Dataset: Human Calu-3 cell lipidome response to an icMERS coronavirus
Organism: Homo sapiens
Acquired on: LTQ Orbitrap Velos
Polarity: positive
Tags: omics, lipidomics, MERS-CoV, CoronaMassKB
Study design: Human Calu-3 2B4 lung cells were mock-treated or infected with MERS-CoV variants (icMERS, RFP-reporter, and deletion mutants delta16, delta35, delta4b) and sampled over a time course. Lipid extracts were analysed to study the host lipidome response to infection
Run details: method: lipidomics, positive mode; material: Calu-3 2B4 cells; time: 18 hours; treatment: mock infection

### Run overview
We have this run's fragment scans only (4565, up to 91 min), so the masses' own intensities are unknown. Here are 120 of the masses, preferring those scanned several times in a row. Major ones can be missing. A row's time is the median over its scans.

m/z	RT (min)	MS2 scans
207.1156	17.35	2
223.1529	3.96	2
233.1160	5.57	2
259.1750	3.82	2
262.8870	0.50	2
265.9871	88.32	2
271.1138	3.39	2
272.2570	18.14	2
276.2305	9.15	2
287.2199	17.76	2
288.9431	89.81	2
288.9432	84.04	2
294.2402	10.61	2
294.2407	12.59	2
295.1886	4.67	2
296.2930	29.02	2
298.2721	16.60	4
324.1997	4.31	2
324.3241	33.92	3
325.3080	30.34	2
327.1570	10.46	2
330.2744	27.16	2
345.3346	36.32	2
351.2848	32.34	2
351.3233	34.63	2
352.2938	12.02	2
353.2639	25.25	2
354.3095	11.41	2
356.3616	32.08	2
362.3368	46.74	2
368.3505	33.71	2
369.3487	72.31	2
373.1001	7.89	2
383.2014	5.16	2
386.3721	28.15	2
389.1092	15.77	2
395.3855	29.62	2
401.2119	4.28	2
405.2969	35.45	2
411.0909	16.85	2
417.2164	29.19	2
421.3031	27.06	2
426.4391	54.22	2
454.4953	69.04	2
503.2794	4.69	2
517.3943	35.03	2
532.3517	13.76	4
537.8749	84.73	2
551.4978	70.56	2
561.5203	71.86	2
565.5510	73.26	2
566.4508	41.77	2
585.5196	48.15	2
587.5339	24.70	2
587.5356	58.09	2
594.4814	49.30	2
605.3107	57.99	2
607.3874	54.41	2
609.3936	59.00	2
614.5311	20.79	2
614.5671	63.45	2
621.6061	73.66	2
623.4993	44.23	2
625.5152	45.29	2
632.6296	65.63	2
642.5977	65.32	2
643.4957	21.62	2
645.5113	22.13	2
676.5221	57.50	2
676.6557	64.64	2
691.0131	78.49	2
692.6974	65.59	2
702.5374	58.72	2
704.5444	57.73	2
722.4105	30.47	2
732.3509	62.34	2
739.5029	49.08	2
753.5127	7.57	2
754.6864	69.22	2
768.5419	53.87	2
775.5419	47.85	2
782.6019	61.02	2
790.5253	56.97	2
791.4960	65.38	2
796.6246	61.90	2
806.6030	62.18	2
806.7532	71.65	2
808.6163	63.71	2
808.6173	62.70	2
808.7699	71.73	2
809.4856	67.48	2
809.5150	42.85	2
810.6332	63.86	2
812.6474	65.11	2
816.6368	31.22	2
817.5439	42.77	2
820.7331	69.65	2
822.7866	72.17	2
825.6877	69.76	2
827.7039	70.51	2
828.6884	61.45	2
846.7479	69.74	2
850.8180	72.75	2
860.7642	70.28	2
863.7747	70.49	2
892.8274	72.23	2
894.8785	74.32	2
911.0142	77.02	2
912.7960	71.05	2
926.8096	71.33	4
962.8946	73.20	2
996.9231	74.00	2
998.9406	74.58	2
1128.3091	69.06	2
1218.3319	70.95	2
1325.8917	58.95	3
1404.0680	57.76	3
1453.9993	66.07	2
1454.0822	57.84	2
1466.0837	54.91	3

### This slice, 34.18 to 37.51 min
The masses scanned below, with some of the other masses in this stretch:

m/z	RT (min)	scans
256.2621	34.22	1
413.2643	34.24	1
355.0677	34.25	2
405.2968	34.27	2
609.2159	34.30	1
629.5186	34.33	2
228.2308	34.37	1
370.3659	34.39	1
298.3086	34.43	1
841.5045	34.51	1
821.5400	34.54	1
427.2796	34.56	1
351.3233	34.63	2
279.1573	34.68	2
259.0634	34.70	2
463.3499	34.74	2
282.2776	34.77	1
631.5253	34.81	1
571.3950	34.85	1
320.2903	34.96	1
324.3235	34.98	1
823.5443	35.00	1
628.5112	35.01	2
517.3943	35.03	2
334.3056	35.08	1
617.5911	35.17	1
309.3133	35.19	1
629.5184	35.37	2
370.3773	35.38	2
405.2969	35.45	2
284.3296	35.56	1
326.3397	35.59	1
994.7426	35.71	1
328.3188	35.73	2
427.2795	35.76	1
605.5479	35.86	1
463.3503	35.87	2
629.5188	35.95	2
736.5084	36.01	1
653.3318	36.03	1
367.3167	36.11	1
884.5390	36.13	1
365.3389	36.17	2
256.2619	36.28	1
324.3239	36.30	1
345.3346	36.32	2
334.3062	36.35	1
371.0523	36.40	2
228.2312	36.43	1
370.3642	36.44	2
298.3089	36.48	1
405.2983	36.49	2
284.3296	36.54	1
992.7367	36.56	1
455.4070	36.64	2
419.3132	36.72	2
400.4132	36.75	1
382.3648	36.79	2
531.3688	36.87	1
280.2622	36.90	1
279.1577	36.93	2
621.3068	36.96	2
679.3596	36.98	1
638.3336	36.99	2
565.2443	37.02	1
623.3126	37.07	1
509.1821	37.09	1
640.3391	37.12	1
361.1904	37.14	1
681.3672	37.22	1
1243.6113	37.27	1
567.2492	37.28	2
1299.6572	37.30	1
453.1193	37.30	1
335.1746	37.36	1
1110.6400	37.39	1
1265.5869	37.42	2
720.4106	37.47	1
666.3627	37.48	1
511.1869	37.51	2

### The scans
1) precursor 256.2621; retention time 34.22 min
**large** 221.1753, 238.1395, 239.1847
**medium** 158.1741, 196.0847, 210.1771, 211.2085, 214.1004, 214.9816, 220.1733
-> Tentative composition C16H34NO+. A better scan would help confirm this. Much of the strong signal is not assigned to this ion.

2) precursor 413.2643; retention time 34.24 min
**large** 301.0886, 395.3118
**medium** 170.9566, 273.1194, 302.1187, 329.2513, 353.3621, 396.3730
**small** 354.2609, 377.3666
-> Tentative composition C24H38NaO4+. A better scan would help confirm this.

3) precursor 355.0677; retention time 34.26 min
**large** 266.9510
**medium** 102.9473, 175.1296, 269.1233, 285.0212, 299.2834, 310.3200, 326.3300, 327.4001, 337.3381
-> Likely siloxane background ion. A better scan would help confirm this. (p = 0.93)

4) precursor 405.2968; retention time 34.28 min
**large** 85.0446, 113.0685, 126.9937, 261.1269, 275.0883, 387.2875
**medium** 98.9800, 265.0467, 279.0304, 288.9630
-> Tentative composition C25H41O4+. Much of the strong signal is not assigned to this ion.

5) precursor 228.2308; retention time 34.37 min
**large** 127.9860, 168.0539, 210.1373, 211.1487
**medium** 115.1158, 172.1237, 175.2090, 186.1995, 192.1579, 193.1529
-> Tentative composition C14H30NO+. Much of the strong signal is not assigned to this ion.

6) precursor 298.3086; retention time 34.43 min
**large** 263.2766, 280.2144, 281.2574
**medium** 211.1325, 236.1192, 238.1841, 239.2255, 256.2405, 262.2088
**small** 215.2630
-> Tentative composition C19H40NO+.

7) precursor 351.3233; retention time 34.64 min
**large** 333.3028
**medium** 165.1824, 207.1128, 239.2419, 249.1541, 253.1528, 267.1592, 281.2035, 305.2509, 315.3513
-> The ion is C23H43O2+. A better scan would help confirm this. Much of the strong signal is not assigned to this ion.

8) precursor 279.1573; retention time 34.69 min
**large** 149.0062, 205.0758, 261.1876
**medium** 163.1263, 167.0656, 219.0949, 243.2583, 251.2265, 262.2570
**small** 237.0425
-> The ion is C16H23O4+. A better scan would help confirm this. Much of the strong signal is not assigned to this ion.

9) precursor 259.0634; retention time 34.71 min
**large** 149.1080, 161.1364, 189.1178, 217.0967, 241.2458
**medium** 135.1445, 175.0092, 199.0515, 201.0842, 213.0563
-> Unassigned.

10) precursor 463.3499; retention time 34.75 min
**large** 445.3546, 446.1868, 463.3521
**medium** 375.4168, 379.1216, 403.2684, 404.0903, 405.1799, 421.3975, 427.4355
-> Tentative composition C27H47N2O4+. A better scan would help confirm this. Much of the strong signal is not assigned to this ion.

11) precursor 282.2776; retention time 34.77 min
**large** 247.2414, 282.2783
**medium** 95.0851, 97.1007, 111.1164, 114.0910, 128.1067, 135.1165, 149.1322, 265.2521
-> Tentatively the lipid FA 18:1 amide (C18H35NO, [M+H]+). (p = 0.61).
Peaks:
- 95.0851 C7H11+
- 97.1007 C7H13+
- 111.1164 C8H15+
- 114.0910 C6H12NO+
- 128.1067 C7H14NO+
- 135.1165 C10H15+
- 149.1322 C11H17+
- 247.2414 C18H31+
- 265.2521 C18H33O+
- 282.2783 C18H36NO+ precursor

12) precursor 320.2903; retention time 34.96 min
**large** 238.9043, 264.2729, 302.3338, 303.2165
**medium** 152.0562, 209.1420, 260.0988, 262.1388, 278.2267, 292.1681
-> Tentative composition C19H39NNaO+. This ion alone may not settle the call. Much of the strong signal is not assigned to this ion.

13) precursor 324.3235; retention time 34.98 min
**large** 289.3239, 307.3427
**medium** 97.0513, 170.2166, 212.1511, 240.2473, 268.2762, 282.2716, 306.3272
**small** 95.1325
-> The ion is C21H42NO+. A better scan would help confirm this. Much of the strong signal is not assigned to this ion.

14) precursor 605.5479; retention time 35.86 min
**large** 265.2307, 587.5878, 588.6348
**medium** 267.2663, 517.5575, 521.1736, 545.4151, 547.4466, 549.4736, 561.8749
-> Tentative composition C39H73O4+. A better scan would help confirm this. Much of the strong signal is not assigned to this ion.

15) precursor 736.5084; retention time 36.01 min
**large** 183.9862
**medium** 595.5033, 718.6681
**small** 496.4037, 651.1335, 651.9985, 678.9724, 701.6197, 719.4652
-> Tentatively the lipid PS 32:0 (C38H74NO10P, [M+H]+). (p = 0.58).
Peaks:
- 595.5033 C33H72O6P+

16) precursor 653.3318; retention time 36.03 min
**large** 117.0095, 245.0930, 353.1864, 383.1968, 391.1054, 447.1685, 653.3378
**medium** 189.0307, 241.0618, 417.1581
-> Tentative composition C34H55O8P2+. (p = 0.57).
Peaks:
- 189.0307 C7H10O4P+
- 241.0618 C11H14O4P+
- 245.0930 C11H18O4P+
- 353.1864 C19H30O4P+
- 383.1968 C20H32O5P+
- 391.1054 C16H25O7P2+
- 417.1581 C19H31O6P2+
- 447.1685 C20H33O7P2+
- 653.3378 C34H55O8P2+ precursor

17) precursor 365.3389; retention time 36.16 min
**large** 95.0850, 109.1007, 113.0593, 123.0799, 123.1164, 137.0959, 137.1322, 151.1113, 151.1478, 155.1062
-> The ion is C24H45O2+. (p = 0.96).
Peaks:
- 95.0850 C7H11+
- 109.1007 C8H13+
- 113.0593 C6H9O2+
- 123.0799 C8H11O+
- 123.1164 C9H15+
- 137.0959 C9H13O+
- 137.1322 C10H17+
- 151.1113 C10H15O+
- 151.1478 C11H19+
- 155.1062 C9H15O2+

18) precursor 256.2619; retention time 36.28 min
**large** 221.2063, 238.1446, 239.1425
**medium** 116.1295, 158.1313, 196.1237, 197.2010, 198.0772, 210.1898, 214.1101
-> Tentative composition C16H34NO+. Much of the strong signal is not assigned to this ion.

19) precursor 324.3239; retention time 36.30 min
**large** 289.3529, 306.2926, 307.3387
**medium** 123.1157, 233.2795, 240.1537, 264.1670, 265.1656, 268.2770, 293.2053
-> Tentative composition C21H42NO+. A better scan would help confirm this.

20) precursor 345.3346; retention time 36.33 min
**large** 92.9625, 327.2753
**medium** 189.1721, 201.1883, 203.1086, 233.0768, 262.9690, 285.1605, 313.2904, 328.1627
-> Tentative composition C21H45O3+. A better scan would help confirm this. Much of the strong signal is not assigned to this ion.

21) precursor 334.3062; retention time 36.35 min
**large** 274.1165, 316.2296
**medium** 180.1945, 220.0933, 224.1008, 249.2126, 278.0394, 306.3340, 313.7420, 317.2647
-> Tentative composition C20H41NNaO+. This ion alone may not settle the call. Much of the strong signal is not assigned to this ion.

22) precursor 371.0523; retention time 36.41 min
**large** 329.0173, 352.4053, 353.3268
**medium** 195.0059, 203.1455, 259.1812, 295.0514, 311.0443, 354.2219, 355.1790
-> Likely metal adduct ion. A better scan would help confirm this. (p = 0.76)

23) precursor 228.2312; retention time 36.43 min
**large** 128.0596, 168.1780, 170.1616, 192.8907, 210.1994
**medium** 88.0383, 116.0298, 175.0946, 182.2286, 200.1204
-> Tentative composition C14H30NO+. A better scan would help confirm this. Much of the strong signal is not assigned to this ion.

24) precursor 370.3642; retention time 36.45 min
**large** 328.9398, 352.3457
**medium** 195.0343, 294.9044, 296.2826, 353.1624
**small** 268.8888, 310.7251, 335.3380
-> Tentative composition C23H48NO2+. A better scan would help confirm this. Much of the strong signal is not assigned to this ion.

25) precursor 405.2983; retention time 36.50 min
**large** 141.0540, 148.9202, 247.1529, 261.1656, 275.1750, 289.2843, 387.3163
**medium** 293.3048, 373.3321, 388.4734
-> Tentative composition C25H41O4+. A better scan would help confirm this. Much of the strong signal is not assigned to this ion.

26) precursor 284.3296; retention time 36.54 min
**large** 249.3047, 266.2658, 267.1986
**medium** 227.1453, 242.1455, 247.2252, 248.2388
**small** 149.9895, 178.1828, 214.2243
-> Tentative composition C19H42N+. Much of the strong signal is not assigned to this ion.

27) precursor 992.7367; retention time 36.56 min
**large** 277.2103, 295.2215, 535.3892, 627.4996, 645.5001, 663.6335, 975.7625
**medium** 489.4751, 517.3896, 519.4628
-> Tentative composition C57H102NO12+. A better scan would help confirm this.

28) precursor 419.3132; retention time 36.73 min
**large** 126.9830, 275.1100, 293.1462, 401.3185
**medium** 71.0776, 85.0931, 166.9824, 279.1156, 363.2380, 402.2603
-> The ion is C26H43O4+. A better scan would help confirm this. Much of the strong signal is not assigned to this ion.

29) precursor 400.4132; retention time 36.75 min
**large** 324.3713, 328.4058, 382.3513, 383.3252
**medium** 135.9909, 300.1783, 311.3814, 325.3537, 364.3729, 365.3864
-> Tentative composition C25H54NO2+. A better scan would help confirm this.

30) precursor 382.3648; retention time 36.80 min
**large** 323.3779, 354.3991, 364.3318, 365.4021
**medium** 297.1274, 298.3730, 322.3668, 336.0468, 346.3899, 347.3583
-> Tentative composition C24H48NO2+. Much of the strong signal is not assigned to this ion.

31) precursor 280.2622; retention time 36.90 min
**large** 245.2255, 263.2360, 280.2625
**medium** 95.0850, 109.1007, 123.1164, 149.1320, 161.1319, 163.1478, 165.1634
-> Ion C18H34NO+, likely [M+H]+ of C18H33NO; structure open. (p = 0.88). Likely class: Fatty Acyls.
Peaks:
- 95.0850 C7H11+
- 109.1007 C8H13+
- 123.1164 C9H15+
- 149.1320 C11H17+
- 163.1478 C12H19+
- 165.1634 C12H21+
- 245.2255 C18H29+
- 263.2360 C18H31O+
- 280.2625 C18H34NO+ precursor

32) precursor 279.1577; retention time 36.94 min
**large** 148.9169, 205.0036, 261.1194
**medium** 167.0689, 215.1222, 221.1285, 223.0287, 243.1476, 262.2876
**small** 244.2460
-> Tentative composition C16H23O4+. A better scan would help confirm this. Much of the strong signal is not assigned to this ion.

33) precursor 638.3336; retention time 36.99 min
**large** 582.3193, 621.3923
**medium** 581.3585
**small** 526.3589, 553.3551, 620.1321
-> Tentative composition C33H54NO7P2+. This ion alone may not settle the call.

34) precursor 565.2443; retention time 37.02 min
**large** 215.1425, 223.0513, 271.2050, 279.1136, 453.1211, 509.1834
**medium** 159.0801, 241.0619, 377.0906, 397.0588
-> Tentative composition C29H43O7P2+. (p = 0.58).
Peaks:
- 159.0801 C11H11O+
- 215.1425 C15H19O+
- 223.0513 C11H12O3P+
- 241.0619 C11H14O4P+
- 271.2050 C19H27O+
- 279.1136 C15H20O3P+
- 377.0906 C15H23O7P2+
- 397.0588 C17H19O7P2+
- 453.1211 C21H27O7P2+
- 509.1834 C25H35O7P2+

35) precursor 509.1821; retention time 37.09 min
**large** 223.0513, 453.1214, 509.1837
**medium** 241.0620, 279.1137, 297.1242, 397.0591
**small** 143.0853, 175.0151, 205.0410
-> Likely metal adduct ion. (p = 0.66)

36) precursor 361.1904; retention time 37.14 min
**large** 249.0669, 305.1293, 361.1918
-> Tentative composition C21H30O3P+. (p = 0.63). Likely class: Benzene and substituted derivatives.
Peaks:
- 249.0669 C13H14O3P+
- 305.1293 C17H22O3P+
- 361.1918 C21H30O3P+ precursor
Chance of each structure for C21H29O3P [M+H]+:
- CC(C)(C)c1ccc(OP(C)(=O)Oc2ccc(C(C)(C)C)cc2)cc1 (0.19)
- CC(C)(C)c1ccccc1OP(C)(=O)Oc1ccccc1C(C)(C)C (in silico) (0.03)
- not listed (0.78)

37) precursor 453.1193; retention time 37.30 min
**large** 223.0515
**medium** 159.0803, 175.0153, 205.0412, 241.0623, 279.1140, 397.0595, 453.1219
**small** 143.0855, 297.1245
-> Neutral losses: C4H8 to 397.0595. Formula candidates: C21H27O7P2+ 0.26.

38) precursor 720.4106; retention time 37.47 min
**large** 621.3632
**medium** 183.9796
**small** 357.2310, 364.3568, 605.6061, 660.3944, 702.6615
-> Formula candidates: C39H64NO7P2+ 0.12.

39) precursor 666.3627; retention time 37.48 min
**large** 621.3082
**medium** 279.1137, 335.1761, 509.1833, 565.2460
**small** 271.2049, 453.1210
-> Neutral losses: C2H7N to 621.3082. Formula candidates: C29H57NNaO14+ 0.19.

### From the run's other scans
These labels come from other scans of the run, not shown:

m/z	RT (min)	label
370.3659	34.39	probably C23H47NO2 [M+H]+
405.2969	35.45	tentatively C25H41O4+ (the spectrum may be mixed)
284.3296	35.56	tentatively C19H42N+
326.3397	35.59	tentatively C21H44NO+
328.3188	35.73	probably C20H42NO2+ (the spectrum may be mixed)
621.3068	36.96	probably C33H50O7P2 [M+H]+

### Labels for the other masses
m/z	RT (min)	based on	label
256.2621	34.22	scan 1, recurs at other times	tentatively C16H34NO+ (the spectrum may be mixed) (perhaps background, or a peak's tail)
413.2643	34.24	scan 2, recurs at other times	tentatively C24H38NaO4+ (perhaps background, or a peak's tail)
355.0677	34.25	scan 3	probably a siloxane background ion
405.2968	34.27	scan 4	tentatively C25H41O4+ (the spectrum may be mixed)
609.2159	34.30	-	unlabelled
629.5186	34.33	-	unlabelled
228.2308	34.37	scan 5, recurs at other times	tentatively C14H30NO+ (the spectrum may be mixed) (perhaps background, or a peak's tail)
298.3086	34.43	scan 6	tentatively C19H40NO+
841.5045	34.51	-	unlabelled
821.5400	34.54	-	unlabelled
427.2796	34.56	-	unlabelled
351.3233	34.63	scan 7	probably C23H43O2+ (the spectrum may be mixed)
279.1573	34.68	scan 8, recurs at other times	probably C16H23O4+ (the spectrum may be mixed) (perhaps background, or a peak's tail)
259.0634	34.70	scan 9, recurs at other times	unlabelled (perhaps background, or a peak's tail)
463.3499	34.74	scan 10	tentatively C27H47N2O4+ (the spectrum may be mixed)
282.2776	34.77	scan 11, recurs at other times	tentatively FA 18:1 amide, C18H35NO [M+H]+, usually a lab contaminant (perhaps background, or a peak's tail)
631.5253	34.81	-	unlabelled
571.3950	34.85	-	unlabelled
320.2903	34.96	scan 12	tentatively C19H39NNaO+ (the spectrum may be mixed)
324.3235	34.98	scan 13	probably C21H42NO+ (the spectrum may be mixed)
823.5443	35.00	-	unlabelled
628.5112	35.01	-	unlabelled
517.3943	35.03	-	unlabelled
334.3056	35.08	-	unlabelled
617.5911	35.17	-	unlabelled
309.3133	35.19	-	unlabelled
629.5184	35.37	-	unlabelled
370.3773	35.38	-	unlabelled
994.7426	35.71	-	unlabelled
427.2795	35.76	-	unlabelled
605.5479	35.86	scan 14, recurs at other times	tentatively C39H73O4+ (the spectrum may be mixed) (perhaps background, or a peak's tail)
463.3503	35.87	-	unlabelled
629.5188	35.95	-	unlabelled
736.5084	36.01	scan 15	tentatively PS 32:0, C38H74NO10P [M+H]+
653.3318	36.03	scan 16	tentatively C34H55O8P2+
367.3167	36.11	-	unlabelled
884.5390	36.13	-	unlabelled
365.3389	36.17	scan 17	C24H45O2+
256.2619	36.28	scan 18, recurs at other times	tentatively C16H34NO+ (the spectrum may be mixed) (perhaps background, or a peak's tail)
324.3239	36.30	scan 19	tentatively C21H42NO+
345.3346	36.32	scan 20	tentatively C21H45O3+ (the spectrum may be mixed)
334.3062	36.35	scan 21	tentatively C20H41NNaO+ (the spectrum may be mixed)
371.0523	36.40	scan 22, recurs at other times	probably a metal adduct ion (perhaps background, or a peak's tail)
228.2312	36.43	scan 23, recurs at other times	tentatively C14H30NO+ (the spectrum may be mixed) (perhaps background, or a peak's tail)
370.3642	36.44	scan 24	tentatively C23H48NO2+ (the spectrum may be mixed)
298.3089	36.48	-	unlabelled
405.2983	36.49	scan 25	tentatively C25H41O4+ (the spectrum may be mixed)
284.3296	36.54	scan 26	tentatively C19H42N+ (the spectrum may be mixed)
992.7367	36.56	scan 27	tentatively C57H102NO12+
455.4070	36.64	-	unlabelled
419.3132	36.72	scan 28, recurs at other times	probably C26H43O4+ (the spectrum may be mixed) (perhaps background, or a peak's tail)
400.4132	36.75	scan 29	tentatively C25H54NO2+
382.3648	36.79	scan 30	tentatively C24H48NO2+ (the spectrum may be mixed)
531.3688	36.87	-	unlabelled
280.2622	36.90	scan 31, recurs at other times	probably C18H33NO [M+H]+ (perhaps background, or a peak's tail)
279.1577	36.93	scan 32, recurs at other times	tentatively C16H23O4+ (the spectrum may be mixed) (perhaps background, or a peak's tail)
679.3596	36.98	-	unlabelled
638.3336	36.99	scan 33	tentatively C33H54NO7P2+
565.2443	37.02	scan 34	tentatively C29H43O7P2+
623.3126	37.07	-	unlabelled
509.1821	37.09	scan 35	probably a metal adduct ion
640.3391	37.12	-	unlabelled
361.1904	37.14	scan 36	tentatively C21H30O3P+
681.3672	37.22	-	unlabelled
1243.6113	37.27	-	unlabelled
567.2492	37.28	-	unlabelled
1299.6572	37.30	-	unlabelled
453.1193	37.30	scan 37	unlabelled
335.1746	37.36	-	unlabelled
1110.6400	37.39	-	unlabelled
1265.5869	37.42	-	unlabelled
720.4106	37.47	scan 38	unlabelled
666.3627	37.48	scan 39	unlabelled
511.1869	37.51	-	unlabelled